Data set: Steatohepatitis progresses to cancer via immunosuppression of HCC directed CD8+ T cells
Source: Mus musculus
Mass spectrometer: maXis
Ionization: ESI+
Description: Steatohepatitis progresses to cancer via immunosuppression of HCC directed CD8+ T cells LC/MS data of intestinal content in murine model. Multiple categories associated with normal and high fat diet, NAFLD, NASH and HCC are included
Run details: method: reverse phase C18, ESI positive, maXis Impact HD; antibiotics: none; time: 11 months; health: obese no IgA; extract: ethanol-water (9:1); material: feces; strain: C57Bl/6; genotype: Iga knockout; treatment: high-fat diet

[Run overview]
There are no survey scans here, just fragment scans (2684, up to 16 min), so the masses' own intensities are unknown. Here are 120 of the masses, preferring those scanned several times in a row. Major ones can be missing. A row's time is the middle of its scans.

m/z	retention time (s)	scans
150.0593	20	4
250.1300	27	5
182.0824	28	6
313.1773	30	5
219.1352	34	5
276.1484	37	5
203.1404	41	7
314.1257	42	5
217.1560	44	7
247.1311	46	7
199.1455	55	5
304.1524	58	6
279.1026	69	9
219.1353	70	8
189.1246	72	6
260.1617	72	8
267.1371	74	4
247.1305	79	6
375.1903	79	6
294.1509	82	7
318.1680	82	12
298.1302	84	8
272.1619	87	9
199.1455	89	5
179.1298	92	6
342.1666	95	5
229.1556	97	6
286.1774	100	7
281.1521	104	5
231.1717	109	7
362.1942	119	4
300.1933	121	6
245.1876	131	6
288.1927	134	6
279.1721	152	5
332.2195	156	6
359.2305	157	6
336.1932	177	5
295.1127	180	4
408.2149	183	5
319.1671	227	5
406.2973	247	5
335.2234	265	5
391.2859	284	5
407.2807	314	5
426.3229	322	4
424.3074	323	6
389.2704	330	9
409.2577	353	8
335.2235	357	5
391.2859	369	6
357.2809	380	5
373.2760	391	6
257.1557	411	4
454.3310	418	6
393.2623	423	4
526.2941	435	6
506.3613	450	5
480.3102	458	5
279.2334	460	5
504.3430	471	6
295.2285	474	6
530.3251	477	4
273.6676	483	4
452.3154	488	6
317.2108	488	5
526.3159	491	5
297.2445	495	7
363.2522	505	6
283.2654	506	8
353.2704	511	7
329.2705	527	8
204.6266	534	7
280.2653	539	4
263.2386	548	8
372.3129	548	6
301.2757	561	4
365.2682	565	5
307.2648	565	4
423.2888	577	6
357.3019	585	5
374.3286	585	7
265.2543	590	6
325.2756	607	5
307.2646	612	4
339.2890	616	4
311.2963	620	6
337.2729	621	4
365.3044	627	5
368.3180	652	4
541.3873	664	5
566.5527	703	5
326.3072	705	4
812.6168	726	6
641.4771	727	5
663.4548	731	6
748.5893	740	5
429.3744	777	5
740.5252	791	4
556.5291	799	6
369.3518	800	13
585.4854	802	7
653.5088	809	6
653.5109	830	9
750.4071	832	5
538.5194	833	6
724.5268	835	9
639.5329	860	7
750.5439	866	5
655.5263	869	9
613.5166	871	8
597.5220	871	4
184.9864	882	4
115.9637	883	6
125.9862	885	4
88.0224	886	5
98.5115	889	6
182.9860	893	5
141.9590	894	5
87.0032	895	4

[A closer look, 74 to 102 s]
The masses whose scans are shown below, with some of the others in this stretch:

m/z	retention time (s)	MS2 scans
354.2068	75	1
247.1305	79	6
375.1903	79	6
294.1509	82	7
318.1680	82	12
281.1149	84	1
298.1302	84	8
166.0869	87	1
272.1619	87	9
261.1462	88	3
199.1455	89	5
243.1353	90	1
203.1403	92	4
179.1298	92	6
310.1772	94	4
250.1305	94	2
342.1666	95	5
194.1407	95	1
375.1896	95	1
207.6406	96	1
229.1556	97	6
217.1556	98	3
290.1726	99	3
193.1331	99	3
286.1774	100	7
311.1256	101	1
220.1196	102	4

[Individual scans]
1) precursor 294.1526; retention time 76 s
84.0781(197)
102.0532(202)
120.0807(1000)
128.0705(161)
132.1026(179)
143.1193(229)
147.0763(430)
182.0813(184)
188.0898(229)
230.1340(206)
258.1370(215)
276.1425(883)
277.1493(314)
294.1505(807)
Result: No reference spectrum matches. No confident formula. By mass alone: 147.0763 C5H11N2O3+, 132.1026 C6H14NO2+, 120.0807 C8H10N+. Commonly read as 120.0807 (phenylalanine immonium), though other structures fit.

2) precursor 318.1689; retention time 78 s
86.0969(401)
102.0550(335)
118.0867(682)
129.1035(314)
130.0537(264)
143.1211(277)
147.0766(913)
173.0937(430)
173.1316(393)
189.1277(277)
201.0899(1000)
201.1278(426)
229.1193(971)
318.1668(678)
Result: Ion formula probably C13H24N3O6+. A better scan would help confirm this.

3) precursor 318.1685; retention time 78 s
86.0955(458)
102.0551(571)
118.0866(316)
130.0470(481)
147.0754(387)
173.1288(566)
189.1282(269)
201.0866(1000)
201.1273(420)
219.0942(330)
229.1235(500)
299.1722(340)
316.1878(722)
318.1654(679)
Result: Composition C13H24N3O6+; not identified further. A better scan would help confirm this.

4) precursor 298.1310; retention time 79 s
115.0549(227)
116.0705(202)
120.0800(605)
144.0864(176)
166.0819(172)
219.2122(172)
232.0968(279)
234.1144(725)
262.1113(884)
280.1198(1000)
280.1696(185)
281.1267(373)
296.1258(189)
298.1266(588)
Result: Ion formula probably C14H20NO6+.

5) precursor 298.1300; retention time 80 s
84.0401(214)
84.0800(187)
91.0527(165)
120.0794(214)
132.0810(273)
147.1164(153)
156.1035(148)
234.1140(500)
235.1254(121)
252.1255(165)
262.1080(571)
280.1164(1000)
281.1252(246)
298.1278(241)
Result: Ion formula probably C14H20NO6+. (p = 0.81).
Fragment ions:
  84.0800 C5H10N+
  132.0810 C9H10N+ (loss of C5H10O6)
  147.1164 C11H15+ (loss of C3H5NO6)
  262.1080 C14H16NO4+ (loss of 2 H2O)
  280.1164 C14H18NO5+ (loss of H2O)
  281.1252 C14H19NO5+•
  298.1278 precursor

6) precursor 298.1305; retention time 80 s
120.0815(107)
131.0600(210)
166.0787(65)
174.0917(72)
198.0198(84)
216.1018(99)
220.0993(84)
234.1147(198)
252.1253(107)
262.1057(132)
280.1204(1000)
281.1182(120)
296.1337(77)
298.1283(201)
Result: Composition C14H20NO6+; not identified further. A better scan would help confirm this.

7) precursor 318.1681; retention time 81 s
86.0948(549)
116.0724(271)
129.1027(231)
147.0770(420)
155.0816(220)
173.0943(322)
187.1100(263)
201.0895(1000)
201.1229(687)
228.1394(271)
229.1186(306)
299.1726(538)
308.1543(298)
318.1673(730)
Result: C13H24N3O6+; most likely C13H23N3O6 as [M+H]+. No structure assigned. A better scan would help confirm this. (p = 0.86).
Fragment ions:
  129.1027 C6H13N2O+ (loss of C7H11NO5)
  147.0770 C5H11N2O3+ (loss of C8H13NO3)
  155.0816 C7H11N2O2+ (loss of C6H13NO4)
  173.0943 C10H11N3+•
  187.1100 C11H13N3+•
  201.0895 C11H11N3O+•
  201.1229 C9H17N2O3+ (loss of C4H7NO3)
  229.1186 C10H17N2O4+ (loss of C3H7NO2)
  318.1673 precursor

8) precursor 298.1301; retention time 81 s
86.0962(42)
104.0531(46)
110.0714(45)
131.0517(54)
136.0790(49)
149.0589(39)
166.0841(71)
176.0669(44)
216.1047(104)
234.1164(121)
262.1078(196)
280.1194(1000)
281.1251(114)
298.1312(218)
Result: Ion formula probably C14H20NO6+. (p = 0.79).
Fragment ions:
  86.0962 C5H12N+
  262.1078 C14H16NO4+ (loss of 2 H2O)
  280.1194 C14H18NO5+ (loss of H2O)
  298.1312 precursor

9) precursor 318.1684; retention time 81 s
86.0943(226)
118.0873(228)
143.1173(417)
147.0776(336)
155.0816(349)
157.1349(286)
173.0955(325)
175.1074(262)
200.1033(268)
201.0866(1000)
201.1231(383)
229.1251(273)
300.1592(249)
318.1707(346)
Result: C13H24N3O6+; most likely C13H23N3O6 as [M+H]+. No structure assigned. A better scan would help confirm this. (p = 0.92).
Fragment ions:
  143.1173 C7H15N2O+ (loss of C6H9NO5)
  155.0816 C7H11N2O2+ (loss of C6H13NO4)
  173.0955 C12H13O+
  175.1074 C7H15N2O3+ (loss of C6H9NO3)
  200.1033 C8H14N3O3+ (loss of C5H10O3)
  201.0866 C8H13N2O4+ (loss of C5H11NO2)
  201.1231 C9H17N2O3+ (loss of C4H7NO3)

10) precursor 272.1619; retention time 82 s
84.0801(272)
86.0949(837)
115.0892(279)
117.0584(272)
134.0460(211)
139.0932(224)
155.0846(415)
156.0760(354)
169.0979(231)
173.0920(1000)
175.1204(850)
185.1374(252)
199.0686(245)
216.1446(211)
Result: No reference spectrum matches. No confident formula. By mass alone: 173.0920 C7H13N2O3+, 84.0801 C5H10N+. Commonly read as 84.0801 (lysine or pipecolate immonium), though other structures fit.

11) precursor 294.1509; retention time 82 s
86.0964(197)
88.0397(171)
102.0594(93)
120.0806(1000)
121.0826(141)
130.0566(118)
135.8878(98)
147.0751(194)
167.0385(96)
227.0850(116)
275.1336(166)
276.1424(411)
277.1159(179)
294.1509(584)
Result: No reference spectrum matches. No confident formula. By mass alone: 120.0806 C8H10N+, 88.0397 C3H6NO2+, 86.0964 C5H12N+. Commonly read as 120.0806 (phenylalanine immonium), 86.0964 (leucine or isoleucine immonium), though other structures fit.

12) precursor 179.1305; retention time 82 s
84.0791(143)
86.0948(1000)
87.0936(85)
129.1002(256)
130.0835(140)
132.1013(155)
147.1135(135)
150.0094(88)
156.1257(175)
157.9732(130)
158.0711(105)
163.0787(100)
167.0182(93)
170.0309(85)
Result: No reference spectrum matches. No confident formula.

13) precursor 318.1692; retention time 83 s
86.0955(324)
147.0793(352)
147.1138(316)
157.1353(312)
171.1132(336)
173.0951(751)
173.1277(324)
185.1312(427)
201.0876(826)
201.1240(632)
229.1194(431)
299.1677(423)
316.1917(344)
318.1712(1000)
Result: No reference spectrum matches. No confident formula.

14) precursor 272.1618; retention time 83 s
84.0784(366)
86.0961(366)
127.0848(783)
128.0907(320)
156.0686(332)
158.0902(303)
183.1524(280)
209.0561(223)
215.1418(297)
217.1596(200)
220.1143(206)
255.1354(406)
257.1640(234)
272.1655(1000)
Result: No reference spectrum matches. No confident formula. Mass differences fit NH3 to 255.1354. By mass alone: 86.0961 C5H12N+. Commonly read as 86.0961 (leucine or isoleucine immonium), though other structures fit.

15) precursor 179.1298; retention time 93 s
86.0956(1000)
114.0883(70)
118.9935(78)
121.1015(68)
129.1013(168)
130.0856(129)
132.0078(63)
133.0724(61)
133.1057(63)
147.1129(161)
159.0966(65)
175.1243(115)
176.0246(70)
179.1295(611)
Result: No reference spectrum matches. No confident formula. By mass alone: 121.1015 C9H13+, 86.0956 C5H12N+. Commonly read as 86.0956 (leucine or isoleucine immonium), though other structures fit.

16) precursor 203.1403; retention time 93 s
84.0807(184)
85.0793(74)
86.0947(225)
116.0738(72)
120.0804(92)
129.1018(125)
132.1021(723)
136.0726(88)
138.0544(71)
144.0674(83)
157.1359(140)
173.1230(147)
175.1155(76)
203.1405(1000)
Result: C9H19N2O3+; most likely C9H18N2O3 as [M+H]+. No structure assigned. (p = 0.78). Class: Carboxylic acids and derivatives.
Fragment ions:
  84.0807 C5H10N+ (loss of C4H9NO3)
  120.0804 C8H10N+
  129.1018 C6H13N2O+ (loss of C3H6O2)
  132.1021 C6H14NO2+ (loss of C3H5NO)
  203.1405 precursor
Structure candidates for C9H18N2O3 [M+H]+, most likely first:
  Ala-Ile, CCC(C)C(NC(=O)C(C)N)C(=O)O: 14%
  Ala-Leu, CC(C)CC(NC(=O)C(C)N)C(=O)O: 14%
  other: 72%

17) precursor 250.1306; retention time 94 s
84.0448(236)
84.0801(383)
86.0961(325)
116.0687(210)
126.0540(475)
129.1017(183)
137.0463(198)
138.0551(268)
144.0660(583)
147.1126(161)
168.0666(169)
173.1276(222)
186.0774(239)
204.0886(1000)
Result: Ion formula probably C10H20NO6+. A better scan would help confirm this.

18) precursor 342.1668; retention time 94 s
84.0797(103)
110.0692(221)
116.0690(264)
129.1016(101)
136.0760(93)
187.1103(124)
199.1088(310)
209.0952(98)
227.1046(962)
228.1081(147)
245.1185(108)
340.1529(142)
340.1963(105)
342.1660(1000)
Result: Ion formula probably C15H24N3O6+. A better scan would help confirm this. (p = 0.70).
Fragment ions:
  129.1016 C6H13N2O+
  136.0760 C8H10NO+
  187.1103 C11H13N3+•
  199.1088 C9H15N2O3+ (loss of C6H9NO3)
  209.0952 C13H11N3+•
  227.1046 C13H13N3O+•
  342.1660 precursor

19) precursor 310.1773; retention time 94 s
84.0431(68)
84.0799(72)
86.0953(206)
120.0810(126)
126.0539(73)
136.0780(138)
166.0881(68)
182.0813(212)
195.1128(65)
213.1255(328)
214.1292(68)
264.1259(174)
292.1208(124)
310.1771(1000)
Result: Ion formula probably C15H24N3O4+. A better scan would help confirm this.

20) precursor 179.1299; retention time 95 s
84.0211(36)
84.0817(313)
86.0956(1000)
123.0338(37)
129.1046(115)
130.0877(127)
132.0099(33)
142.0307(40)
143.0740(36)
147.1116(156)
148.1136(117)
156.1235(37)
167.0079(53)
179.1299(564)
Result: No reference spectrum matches. No confident formula. By mass alone: 86.0956 C5H12N+, 84.0817 C5H10N+. Commonly read as 86.0956 (leucine or isoleucine immonium), 84.0817 (lysine or pipecolate immonium), though other structures fit.

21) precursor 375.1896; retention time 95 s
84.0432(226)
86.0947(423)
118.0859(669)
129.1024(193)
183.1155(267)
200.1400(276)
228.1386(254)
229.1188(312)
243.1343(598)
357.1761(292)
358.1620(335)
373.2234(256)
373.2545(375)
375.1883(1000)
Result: Ion formula probably C15H27N4O7+. (p = 0.55).
Fragment ions:
  118.0859 C5H12NO2+
  129.1024 C6H13N2O+
  200.1400 C9H18N3O2+ (loss of C6H9NO5)
  229.1188 C10H17N2O4+ (loss of C5H10N2O3)
  243.1343 C11H19N2O4+ (loss of C4H8N2O3)
  357.1761 C15H25N4O6+ (loss of H2O)
  358.1620 C15H24N3O7+ (loss of NH3)
  375.1883 precursor
Structure candidates for C15H26N4O7 [M+H]+, most likely first:
  Gln-Glu-Val, CC(C)C(NC(=O)C(CCC(=O)O)NC(=O)C(N)CCC(N)=O)C(=O)O: 5%
  Glu-Leu-Asn, CC(C)CC(NC(=O)C(N)CCC(=O)O)C(=O)NC(CC(N)=O)C(=O)O: 4%
  CC(NC(=O)CN)C(=O)NC(CCC(=O)O)C(=O)NC(C(=O)O)C(C)C (in silico): 3%
  other: 88%

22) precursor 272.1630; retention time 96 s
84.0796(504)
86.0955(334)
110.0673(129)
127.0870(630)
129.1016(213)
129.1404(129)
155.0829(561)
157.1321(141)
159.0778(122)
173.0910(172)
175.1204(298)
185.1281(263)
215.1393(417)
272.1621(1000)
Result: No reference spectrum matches. No confident formula.

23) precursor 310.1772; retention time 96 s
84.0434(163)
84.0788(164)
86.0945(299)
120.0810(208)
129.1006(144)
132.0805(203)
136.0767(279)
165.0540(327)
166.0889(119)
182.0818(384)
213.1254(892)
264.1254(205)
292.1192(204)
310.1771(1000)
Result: Ion formula probably C15H24N3O4+. A better scan would help confirm this. (p = 0.70).
Fragment ions:
  84.0434 C4H6NO+
  120.0810 C8H10N+ (loss of C7H14N2O4)
  132.0805 C9H10N+ (loss of C6H14N2O4)
  136.0767 C8H10NO+ (loss of C7H14N2O3)
  165.0540 C9H9O3+ (loss of C6H15N3O)
  182.0818 C9H12NO3+ (loss of C6H12N2O)
  213.1254 C13H15N3+•
  310.1771 precursor
Structure candidates for C15H23N3O4 [M+H]+, most likely first:
  Pro-Pro-Pro, O=C(O)C1CCCN1C(=O)C1CCCN1C(=O)C1CCCN1: 19%
  other: 81%

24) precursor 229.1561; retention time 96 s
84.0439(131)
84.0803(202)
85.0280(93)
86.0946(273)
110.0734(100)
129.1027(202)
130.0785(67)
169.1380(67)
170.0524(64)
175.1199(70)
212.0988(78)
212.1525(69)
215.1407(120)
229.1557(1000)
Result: Composition C11H21N2O3+; not identified further. A better scan would help confirm this.

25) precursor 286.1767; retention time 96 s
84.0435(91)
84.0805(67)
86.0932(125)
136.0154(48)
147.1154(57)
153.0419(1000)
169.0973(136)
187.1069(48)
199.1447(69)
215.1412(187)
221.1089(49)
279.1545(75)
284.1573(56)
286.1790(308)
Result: C13H24N3O4+; most likely C13H23N3O4 as [M+H]+. No structure assigned. A better scan would help confirm this. (p = 0.76).
Fragment ions:
  84.0435 C4H6NO+
  84.0805 C5H10N+
  153.0419 C7H7NO3+•
  169.0973 C8H13N2O2+ (loss of C5H11NO2)
  187.1069 C8H15N2O3+ (loss of C5H9NO)
  199.1447 C10H19N2O2+ (loss of C3H5NO2)
  215.1412 C13H17N3+•
  286.1790 precursor
Structure candidates for C13H23N3O4 [M+H]+, most likely first:
  Ala-Pro-Val, CC(N)C(=O)N1CCCC1C(=O)NC(C(=O)O)C(C)C: 47%
  other: 53%

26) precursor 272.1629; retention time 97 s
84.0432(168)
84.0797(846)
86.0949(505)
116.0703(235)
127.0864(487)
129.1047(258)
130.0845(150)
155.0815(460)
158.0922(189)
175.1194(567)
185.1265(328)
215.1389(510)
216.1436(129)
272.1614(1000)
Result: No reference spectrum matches. No confident formula. By mass alone: 116.0703 C5H10NO2+.

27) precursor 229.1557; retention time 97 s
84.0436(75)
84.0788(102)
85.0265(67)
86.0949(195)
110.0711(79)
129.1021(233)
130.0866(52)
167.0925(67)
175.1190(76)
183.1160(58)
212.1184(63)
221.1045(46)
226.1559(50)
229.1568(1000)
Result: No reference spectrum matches. No confident formula. By mass alone: 130.0866 C6H12NO2+, 84.0436 C4H6NO+. Commonly read as 84.0436 (glutamate or glutamine fragment), though other structures fit.

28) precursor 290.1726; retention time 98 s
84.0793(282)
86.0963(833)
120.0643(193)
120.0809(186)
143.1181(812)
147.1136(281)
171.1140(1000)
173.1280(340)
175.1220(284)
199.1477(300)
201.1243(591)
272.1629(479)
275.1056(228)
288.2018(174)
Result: Ion formula probably C12H24N3O5+.

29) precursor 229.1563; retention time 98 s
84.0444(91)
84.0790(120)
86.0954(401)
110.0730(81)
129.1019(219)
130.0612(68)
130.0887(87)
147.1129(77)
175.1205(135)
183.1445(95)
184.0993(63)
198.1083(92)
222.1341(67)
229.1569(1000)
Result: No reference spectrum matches. No confident formula. By mass alone: 147.1129 C6H15N2O2+, 84.0444 C4H6NO+. Commonly read as 84.0444 (glutamate or glutamine fragment), though other structures fit.

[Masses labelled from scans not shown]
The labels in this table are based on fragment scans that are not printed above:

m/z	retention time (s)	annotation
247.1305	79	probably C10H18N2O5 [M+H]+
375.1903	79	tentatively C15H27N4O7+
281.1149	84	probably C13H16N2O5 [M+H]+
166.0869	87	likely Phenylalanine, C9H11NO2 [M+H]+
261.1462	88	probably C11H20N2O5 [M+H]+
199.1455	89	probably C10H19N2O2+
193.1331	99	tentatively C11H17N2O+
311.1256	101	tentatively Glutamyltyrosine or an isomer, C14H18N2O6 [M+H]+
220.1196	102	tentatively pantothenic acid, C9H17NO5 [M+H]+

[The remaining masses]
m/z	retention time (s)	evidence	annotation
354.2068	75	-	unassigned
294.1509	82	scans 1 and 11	unassigned
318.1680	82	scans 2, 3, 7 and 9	probably C13H23N3O6 [M+H]+
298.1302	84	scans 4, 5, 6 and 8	tentatively C14H20NO6+
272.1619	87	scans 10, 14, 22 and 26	unassigned
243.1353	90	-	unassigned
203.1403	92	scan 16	probably C9H18N2O3 [M+H]+
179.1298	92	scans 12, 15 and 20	unassigned
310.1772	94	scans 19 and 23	tentatively C15H24N3O4+
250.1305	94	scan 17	tentatively C10H20NO6+
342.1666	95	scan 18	tentatively C15H24N3O6+
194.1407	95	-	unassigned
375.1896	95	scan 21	tentatively C15H27N4O7+
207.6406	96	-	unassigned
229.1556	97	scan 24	probably C11H21N2O3+
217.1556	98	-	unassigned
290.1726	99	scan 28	tentatively C12H24N3O5+
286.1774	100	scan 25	probably C13H23N3O4 [M+H]+